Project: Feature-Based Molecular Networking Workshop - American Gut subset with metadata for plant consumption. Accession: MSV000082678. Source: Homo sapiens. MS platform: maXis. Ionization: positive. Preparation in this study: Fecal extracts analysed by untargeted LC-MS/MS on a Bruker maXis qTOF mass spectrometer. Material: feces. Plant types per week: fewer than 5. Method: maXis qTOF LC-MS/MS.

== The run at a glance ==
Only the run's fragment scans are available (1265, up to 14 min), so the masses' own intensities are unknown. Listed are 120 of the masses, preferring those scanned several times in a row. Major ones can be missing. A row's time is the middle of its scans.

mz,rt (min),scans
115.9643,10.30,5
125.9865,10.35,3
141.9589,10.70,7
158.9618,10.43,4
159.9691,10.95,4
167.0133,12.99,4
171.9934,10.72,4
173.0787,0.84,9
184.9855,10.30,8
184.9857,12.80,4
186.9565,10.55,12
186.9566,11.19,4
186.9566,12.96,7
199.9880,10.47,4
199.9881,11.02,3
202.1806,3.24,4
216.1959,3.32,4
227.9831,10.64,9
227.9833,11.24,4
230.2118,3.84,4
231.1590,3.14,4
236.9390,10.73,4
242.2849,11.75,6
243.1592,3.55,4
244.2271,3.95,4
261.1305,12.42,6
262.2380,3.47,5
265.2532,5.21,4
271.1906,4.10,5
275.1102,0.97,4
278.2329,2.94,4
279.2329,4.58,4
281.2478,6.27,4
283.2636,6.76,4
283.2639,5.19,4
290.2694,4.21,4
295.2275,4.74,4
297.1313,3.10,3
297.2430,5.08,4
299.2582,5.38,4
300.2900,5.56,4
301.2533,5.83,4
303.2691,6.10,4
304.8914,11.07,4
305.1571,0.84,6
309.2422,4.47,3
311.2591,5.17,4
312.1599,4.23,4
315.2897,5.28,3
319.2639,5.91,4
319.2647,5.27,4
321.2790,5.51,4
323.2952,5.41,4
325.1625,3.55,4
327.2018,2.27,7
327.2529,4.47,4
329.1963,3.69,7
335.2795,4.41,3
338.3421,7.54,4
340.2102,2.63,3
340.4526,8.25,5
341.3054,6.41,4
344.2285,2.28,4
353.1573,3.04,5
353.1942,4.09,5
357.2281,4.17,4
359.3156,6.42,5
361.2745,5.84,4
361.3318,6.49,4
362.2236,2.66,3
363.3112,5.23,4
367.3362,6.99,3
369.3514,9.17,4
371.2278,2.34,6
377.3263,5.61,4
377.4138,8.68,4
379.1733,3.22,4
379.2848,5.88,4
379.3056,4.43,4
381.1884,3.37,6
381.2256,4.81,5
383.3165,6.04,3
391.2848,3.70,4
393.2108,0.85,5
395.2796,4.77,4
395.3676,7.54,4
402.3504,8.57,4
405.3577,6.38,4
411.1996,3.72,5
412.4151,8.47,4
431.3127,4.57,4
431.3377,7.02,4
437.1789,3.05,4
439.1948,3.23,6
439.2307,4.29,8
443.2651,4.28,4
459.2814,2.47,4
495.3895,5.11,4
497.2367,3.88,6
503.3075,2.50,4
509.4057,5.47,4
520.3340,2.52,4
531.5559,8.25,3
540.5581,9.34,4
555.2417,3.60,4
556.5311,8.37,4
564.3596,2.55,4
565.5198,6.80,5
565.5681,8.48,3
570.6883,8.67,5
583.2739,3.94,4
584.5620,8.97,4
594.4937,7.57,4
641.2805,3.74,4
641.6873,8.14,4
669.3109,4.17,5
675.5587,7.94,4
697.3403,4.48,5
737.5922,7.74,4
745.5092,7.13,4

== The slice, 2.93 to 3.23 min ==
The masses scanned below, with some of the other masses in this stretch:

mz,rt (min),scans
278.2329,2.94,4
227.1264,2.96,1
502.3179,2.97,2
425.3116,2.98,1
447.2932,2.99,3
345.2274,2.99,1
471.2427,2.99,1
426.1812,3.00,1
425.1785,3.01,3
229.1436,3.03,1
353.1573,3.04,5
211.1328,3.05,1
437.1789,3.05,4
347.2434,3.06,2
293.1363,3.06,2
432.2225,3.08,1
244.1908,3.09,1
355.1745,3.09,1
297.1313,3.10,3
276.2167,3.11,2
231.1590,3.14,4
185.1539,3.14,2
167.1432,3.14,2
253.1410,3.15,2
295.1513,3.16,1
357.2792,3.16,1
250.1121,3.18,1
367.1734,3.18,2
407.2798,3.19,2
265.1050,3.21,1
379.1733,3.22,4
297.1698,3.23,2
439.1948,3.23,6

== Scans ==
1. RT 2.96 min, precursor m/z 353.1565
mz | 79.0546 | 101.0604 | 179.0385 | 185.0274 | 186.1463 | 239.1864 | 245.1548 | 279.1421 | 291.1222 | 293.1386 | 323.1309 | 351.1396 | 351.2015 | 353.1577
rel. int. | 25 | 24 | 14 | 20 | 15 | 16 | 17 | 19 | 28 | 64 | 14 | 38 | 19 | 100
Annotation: Tentative composition C16H26NaO7+. A better scan would help confirm this.

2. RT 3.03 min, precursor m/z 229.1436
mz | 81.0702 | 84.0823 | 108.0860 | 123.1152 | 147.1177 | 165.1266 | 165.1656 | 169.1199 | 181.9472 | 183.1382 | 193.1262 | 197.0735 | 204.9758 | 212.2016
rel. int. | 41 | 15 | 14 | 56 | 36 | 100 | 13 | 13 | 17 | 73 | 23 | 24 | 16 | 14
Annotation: Neutral losses: CH2O2 to 183.1382. Fragments with one fitting formula: 81.0702 C6H9+.

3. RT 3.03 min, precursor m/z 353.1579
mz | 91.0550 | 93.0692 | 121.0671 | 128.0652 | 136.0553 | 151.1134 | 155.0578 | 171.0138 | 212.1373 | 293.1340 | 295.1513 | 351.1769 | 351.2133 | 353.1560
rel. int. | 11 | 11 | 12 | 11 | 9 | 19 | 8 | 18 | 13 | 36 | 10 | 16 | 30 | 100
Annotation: Tentative composition C16H26NaO7+.

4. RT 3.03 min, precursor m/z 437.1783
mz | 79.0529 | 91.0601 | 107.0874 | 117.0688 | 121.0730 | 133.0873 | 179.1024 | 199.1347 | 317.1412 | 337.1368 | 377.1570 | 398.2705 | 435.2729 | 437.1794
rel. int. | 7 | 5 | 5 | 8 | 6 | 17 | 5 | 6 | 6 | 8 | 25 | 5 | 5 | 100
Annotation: Tentative composition C20H30NaO9+. A better scan would help confirm this.

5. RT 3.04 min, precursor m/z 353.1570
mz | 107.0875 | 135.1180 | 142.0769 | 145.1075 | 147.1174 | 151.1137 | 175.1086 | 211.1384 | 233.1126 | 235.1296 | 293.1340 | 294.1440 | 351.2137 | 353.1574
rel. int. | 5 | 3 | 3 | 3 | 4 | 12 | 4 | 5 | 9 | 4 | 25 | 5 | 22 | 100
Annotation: Tentative composition C16H26NaO7+. A better scan would help confirm this.

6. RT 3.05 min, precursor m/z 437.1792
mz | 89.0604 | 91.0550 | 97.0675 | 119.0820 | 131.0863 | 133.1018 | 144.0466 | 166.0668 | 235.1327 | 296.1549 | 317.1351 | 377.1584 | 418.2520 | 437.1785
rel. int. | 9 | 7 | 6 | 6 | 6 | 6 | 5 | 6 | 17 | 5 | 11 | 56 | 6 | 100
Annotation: Tentative composition C20H30NaO9+. (p = 0.71)

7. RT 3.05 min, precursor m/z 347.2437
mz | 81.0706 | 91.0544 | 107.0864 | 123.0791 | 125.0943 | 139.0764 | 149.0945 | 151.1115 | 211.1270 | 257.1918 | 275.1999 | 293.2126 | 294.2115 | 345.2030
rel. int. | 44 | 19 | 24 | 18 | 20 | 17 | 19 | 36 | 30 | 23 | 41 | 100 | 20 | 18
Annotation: Tentative composition C18H35O6+. A better scan would help confirm this. (p = 0.60).
Candidates for C18H34O6 [M+H]+, with the chance of each:
  Phloionic acid, O=C(O)CCCCCCCC(O)C(O)CCCCCCCC(=O)O 21%
  CCCCCC(O)C(O)C1OC1C(O)CCCCCCCC(=O)O 3%
  not listed 76%

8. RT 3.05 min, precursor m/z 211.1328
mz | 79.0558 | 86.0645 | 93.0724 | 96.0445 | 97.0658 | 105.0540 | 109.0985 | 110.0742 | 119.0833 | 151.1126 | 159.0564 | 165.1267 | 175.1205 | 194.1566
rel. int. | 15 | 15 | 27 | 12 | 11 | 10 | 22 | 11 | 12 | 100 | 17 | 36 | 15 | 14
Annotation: C12H19O3+; most likely C12H18O3 as [M+H]+. No structure assigned. Much of the strong signal is not assigned to this ion.

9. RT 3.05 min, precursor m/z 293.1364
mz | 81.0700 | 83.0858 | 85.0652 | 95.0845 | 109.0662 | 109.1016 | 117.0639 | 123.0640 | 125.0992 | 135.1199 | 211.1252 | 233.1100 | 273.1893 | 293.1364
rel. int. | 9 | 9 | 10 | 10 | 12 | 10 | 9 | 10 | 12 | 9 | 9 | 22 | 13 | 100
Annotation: Fragments with one fitting formula: 109.1016 C8H13+, 109.0662 C7H9O+, 83.0858 C6H11+, 81.0700 C6H9+.

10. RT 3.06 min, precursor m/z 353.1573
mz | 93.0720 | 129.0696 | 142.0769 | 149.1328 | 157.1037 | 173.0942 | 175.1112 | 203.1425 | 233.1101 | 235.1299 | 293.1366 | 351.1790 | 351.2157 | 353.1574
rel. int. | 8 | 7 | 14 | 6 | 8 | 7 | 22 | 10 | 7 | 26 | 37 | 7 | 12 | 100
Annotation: Tentative composition C16H26NaO7+. (p = 0.76)

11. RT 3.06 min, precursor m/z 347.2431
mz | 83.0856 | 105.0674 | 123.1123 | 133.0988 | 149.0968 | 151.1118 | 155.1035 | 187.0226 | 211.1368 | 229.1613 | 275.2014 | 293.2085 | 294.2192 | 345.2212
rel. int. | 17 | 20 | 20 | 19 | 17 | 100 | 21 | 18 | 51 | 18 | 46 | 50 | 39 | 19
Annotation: Tentative composition C18H35O6+. A better scan would help confirm this. Much of the strong signal is not assigned to this ion.

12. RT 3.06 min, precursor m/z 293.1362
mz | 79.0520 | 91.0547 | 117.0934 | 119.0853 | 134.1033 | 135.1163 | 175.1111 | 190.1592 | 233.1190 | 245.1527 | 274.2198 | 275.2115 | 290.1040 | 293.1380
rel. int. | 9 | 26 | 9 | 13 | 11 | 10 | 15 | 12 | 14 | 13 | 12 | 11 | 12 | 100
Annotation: Tentative composition C14H22NaO5+.

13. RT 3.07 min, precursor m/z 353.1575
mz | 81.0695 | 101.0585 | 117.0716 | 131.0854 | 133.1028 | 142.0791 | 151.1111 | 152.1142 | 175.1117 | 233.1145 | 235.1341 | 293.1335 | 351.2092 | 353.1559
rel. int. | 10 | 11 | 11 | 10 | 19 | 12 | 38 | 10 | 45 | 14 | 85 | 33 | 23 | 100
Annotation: Tentative composition C16H26NaO7+. A better scan would help confirm this. (p = 0.74)

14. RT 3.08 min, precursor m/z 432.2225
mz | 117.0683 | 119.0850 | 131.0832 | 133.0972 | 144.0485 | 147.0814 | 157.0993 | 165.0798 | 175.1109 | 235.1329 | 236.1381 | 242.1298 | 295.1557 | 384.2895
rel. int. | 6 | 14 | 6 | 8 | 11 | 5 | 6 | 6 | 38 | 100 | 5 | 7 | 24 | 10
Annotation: Tentative composition C20H34NO9+. (p = 0.84)

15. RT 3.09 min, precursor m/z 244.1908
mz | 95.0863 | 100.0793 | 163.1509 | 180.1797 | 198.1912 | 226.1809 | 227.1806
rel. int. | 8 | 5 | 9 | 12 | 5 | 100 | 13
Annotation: C13H26NO3+; most likely C13H25NO3 as [M+H]+. No structure assigned. A better scan would help confirm this. (p = 0.78).
Candidates for C13H25NO3 [M+H]+, with the chance of each:
  N-Undecanoylglycine, CCCCCCCCCCC(=O)NCC(=O)O 18%
  not listed 82%

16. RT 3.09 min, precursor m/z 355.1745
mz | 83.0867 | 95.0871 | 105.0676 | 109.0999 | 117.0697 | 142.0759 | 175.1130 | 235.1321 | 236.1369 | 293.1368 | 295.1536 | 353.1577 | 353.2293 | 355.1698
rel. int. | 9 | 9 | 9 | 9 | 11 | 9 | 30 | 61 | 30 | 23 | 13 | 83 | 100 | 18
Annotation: Tentative composition C16H28NaO7+. The call may need more than this one scan.

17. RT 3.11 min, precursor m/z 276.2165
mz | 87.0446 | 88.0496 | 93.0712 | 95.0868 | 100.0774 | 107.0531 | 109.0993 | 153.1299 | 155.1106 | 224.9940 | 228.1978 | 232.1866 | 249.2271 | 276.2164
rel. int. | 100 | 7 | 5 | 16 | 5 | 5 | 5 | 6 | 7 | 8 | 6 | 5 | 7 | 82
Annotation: Ranked ion formulas (unconfirmed): C14H30NO4+ 0.27. Fragments with one fitting formula: 87.0446 C4H7O2+.

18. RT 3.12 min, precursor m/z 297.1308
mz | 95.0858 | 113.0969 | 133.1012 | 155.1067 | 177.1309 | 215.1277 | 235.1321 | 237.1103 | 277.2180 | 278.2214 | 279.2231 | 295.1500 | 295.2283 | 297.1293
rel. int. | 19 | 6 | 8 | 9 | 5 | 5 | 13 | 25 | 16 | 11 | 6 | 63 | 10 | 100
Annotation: Fragment formulas: 237.1103 C11H18NaO4+, 235.1321 C12H20NaO3+, 155.1067 C9H15O2+, 95.0858 C7H11+. Tentative composition C13H22NaO6+.

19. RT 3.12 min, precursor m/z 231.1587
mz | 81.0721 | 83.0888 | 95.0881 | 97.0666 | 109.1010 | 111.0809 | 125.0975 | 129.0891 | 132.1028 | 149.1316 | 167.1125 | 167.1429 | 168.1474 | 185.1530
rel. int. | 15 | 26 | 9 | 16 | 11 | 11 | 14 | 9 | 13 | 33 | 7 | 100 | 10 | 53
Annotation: Ion formula C12H23O4+; adduct and structure open. A better scan would help confirm this. (p = 0.93)

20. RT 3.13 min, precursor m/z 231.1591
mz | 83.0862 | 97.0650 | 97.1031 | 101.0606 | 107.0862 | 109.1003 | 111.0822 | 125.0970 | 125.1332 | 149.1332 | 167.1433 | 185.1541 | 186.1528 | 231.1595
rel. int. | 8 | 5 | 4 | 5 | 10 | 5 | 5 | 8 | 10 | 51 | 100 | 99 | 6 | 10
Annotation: C12H23O4+; most likely C12H22O4 as [M+H]+. No structure assigned. (p = 0.97)

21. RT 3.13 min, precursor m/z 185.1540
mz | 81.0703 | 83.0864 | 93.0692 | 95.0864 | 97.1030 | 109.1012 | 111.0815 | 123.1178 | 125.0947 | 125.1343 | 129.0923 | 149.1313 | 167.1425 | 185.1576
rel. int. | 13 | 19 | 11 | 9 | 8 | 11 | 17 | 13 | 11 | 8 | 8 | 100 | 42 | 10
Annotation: Ion formula C11H21O2+; adduct and structure open. (p = 1.00)

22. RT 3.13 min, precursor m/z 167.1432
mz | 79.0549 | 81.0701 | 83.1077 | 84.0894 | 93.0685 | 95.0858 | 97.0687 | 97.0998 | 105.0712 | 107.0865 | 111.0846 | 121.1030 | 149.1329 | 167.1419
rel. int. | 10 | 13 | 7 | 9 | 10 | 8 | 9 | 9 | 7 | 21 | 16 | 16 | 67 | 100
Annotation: Ranked ion formulas (unconfirmed): C11H19O+ 0.91. If right, neutral C11H18O, [M+H]+. If C11H19O+: assigned product ions: 149.1329 C11H17+, 107.0865 C8H11+, 81.0701 C6H9+, 79.0549 C6H7+. Neutral losses: H2O to 149.1329.

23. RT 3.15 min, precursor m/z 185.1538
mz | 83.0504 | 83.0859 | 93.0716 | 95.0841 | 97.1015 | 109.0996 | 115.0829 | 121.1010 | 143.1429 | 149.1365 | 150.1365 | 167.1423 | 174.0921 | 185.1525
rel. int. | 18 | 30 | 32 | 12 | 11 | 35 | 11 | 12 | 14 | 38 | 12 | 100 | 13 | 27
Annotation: C11H21O2+; most likely C11H20O2 as [M+H]+. No structure assigned. (p = 0.82).
Candidates for C11H20O2 [M+H]+, with the chance of each:
  delta-Undecalactone, CCCCCCC1CCCC(=O)O1 19%
  CCCCCCC1(C)CCC(=O)O1 9%
  5-methyl-6-pentyloxan-2-one, CCCCCC1OC(=O)CCC1C 8%
  gamma-Undecalactone, CCCCCCCC1CCC(=O)O1 6%
  7-pentyloxepan-2-one, CCCCCC1CCCCC(=O)O1 6%
  not listed 52%

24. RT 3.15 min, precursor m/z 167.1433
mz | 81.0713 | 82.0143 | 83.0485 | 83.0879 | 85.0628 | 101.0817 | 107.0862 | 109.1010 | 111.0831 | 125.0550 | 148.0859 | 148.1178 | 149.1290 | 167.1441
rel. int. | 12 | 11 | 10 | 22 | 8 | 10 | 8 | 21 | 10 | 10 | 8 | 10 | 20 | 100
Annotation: Elutes with scan 23, and together they fit one molecule, C11H20O2, as [M+H]+ there and [M+H-H2O]+ here. So this ion is probably C11H19O+.

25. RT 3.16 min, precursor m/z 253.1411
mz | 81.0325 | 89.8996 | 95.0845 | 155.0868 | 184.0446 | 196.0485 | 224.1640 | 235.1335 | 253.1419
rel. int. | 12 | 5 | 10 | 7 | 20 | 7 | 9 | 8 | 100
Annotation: Appears at about the same time as scan 20, and the two masses fit one molecule, C12H22O4, as [M+H]+ there and [M+Na]+ here. So this ion is probably C12H22NaO4+.

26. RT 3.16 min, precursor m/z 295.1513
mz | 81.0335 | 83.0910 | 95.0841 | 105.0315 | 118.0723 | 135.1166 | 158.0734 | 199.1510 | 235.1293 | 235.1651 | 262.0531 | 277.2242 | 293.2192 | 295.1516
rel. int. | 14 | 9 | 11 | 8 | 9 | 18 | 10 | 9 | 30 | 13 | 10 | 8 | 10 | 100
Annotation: Neutral losses: C2H4O2 to 235.1293.

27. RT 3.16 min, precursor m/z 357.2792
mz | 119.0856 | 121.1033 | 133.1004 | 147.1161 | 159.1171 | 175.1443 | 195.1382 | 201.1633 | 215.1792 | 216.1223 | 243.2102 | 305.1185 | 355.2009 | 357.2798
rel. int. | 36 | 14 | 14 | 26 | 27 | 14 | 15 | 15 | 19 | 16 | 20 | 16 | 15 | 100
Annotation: Ion formula C24H37O2+; adduct and structure open.

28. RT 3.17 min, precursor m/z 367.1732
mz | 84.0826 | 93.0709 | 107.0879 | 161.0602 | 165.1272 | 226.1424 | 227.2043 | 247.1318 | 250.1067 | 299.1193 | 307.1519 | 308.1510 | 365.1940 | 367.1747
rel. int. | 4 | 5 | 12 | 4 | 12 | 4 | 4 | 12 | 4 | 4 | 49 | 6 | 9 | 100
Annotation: Tentative composition C17H28NaO7+. (p = 0.73)

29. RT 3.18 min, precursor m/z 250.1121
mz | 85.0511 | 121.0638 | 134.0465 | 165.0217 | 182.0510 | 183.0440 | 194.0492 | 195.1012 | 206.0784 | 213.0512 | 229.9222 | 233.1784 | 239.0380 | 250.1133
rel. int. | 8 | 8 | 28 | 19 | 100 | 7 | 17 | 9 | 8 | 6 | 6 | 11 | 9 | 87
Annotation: C11H16N5S+; most likely C11H15N5S as [M+H]+. No structure assigned. A better scan would help confirm this. (p = 0.90).
Candidates for C11H15N5S [M+H]+, with the chance of each:
  N-(3-methylbut-2-enyl)-2-methylsulfanyl-7H-purin-6-amine, CSc1nc(NCC=C(C)C)c2[nH]cnc2n1 31%
  not listed 69%

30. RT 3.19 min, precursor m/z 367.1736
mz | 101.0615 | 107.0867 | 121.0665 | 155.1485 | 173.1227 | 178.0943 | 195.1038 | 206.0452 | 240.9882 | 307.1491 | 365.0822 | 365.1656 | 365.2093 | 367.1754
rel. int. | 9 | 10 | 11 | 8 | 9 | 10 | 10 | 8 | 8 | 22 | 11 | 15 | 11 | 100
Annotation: Tentative composition C17H28NaO7+. A better scan would help confirm this.

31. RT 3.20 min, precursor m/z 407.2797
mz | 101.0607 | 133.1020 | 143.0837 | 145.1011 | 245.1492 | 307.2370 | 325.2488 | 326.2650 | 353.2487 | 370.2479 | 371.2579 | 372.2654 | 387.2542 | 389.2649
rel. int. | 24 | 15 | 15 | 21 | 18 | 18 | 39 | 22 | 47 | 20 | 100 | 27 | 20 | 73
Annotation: Ion formula C24H39O5+; adduct and structure open.

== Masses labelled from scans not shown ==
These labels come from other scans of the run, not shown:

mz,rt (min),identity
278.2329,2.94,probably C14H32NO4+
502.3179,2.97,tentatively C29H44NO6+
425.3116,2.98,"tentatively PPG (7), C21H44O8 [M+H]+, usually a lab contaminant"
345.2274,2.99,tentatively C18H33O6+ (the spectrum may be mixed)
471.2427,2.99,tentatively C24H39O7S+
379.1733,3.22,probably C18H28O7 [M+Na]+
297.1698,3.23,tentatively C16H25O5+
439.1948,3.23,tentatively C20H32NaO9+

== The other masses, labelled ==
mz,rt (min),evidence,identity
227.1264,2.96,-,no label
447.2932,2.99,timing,"probably [M+Na]+ of the molecule that gives 425.3116 (tentatively PPG (7)), usually a lab contaminant"
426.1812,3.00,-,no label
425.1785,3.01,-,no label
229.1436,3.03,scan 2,no label
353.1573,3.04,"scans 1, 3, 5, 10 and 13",tentatively C16H26NaO7+
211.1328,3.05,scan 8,probably C12H18O3 [M+H]+ (the spectrum may be mixed)
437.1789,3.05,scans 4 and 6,tentatively C20H30NaO9+
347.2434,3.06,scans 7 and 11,tentatively C18H35O6+
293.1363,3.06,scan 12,tentatively C14H22NaO5+
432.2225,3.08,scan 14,tentatively C20H34NO9+
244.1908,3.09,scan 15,probably C13H25NO3 [M+H]+
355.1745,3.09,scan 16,tentatively C16H28NaO7+
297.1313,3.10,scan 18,tentatively C13H22NaO6+
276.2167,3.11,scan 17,no label
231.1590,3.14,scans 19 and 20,probably C12H22O4 [M+H]+
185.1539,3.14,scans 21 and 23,probably C11H20O2 [M+H]+
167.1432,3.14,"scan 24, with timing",probably [M+H-H2O]+ of the molecule that gives 185.1539 (C11H20O2)
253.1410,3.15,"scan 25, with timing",probably [M+Na]+ of the molecule that gives 231.1590 (C12H22O4)
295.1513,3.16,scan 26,no label
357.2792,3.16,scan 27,probably C24H37O2+
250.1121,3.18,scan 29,probably C11H15N5S [M+H]+
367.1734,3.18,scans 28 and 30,tentatively C17H28NaO7+
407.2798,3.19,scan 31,probably C24H39O5+
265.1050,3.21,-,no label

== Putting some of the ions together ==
- At 2.98 min, 2 masses probably come from one molecule, tentatively PPG (7) (C21H44O8), usually a lab contaminant: 425.3116 [M+H]+ and 447.2932 [M+Na]+.
- At 3.14 min, 2 masses probably come from one molecule, C12H22O4: 231.1590 [M+H]+ and 253.1410 [M+Na]+.
- At 3.14 min, 2 masses probably come from one molecule, C11H20O2: 185.1539 [M+H]+ and 167.1432 [M+H-H2O]+.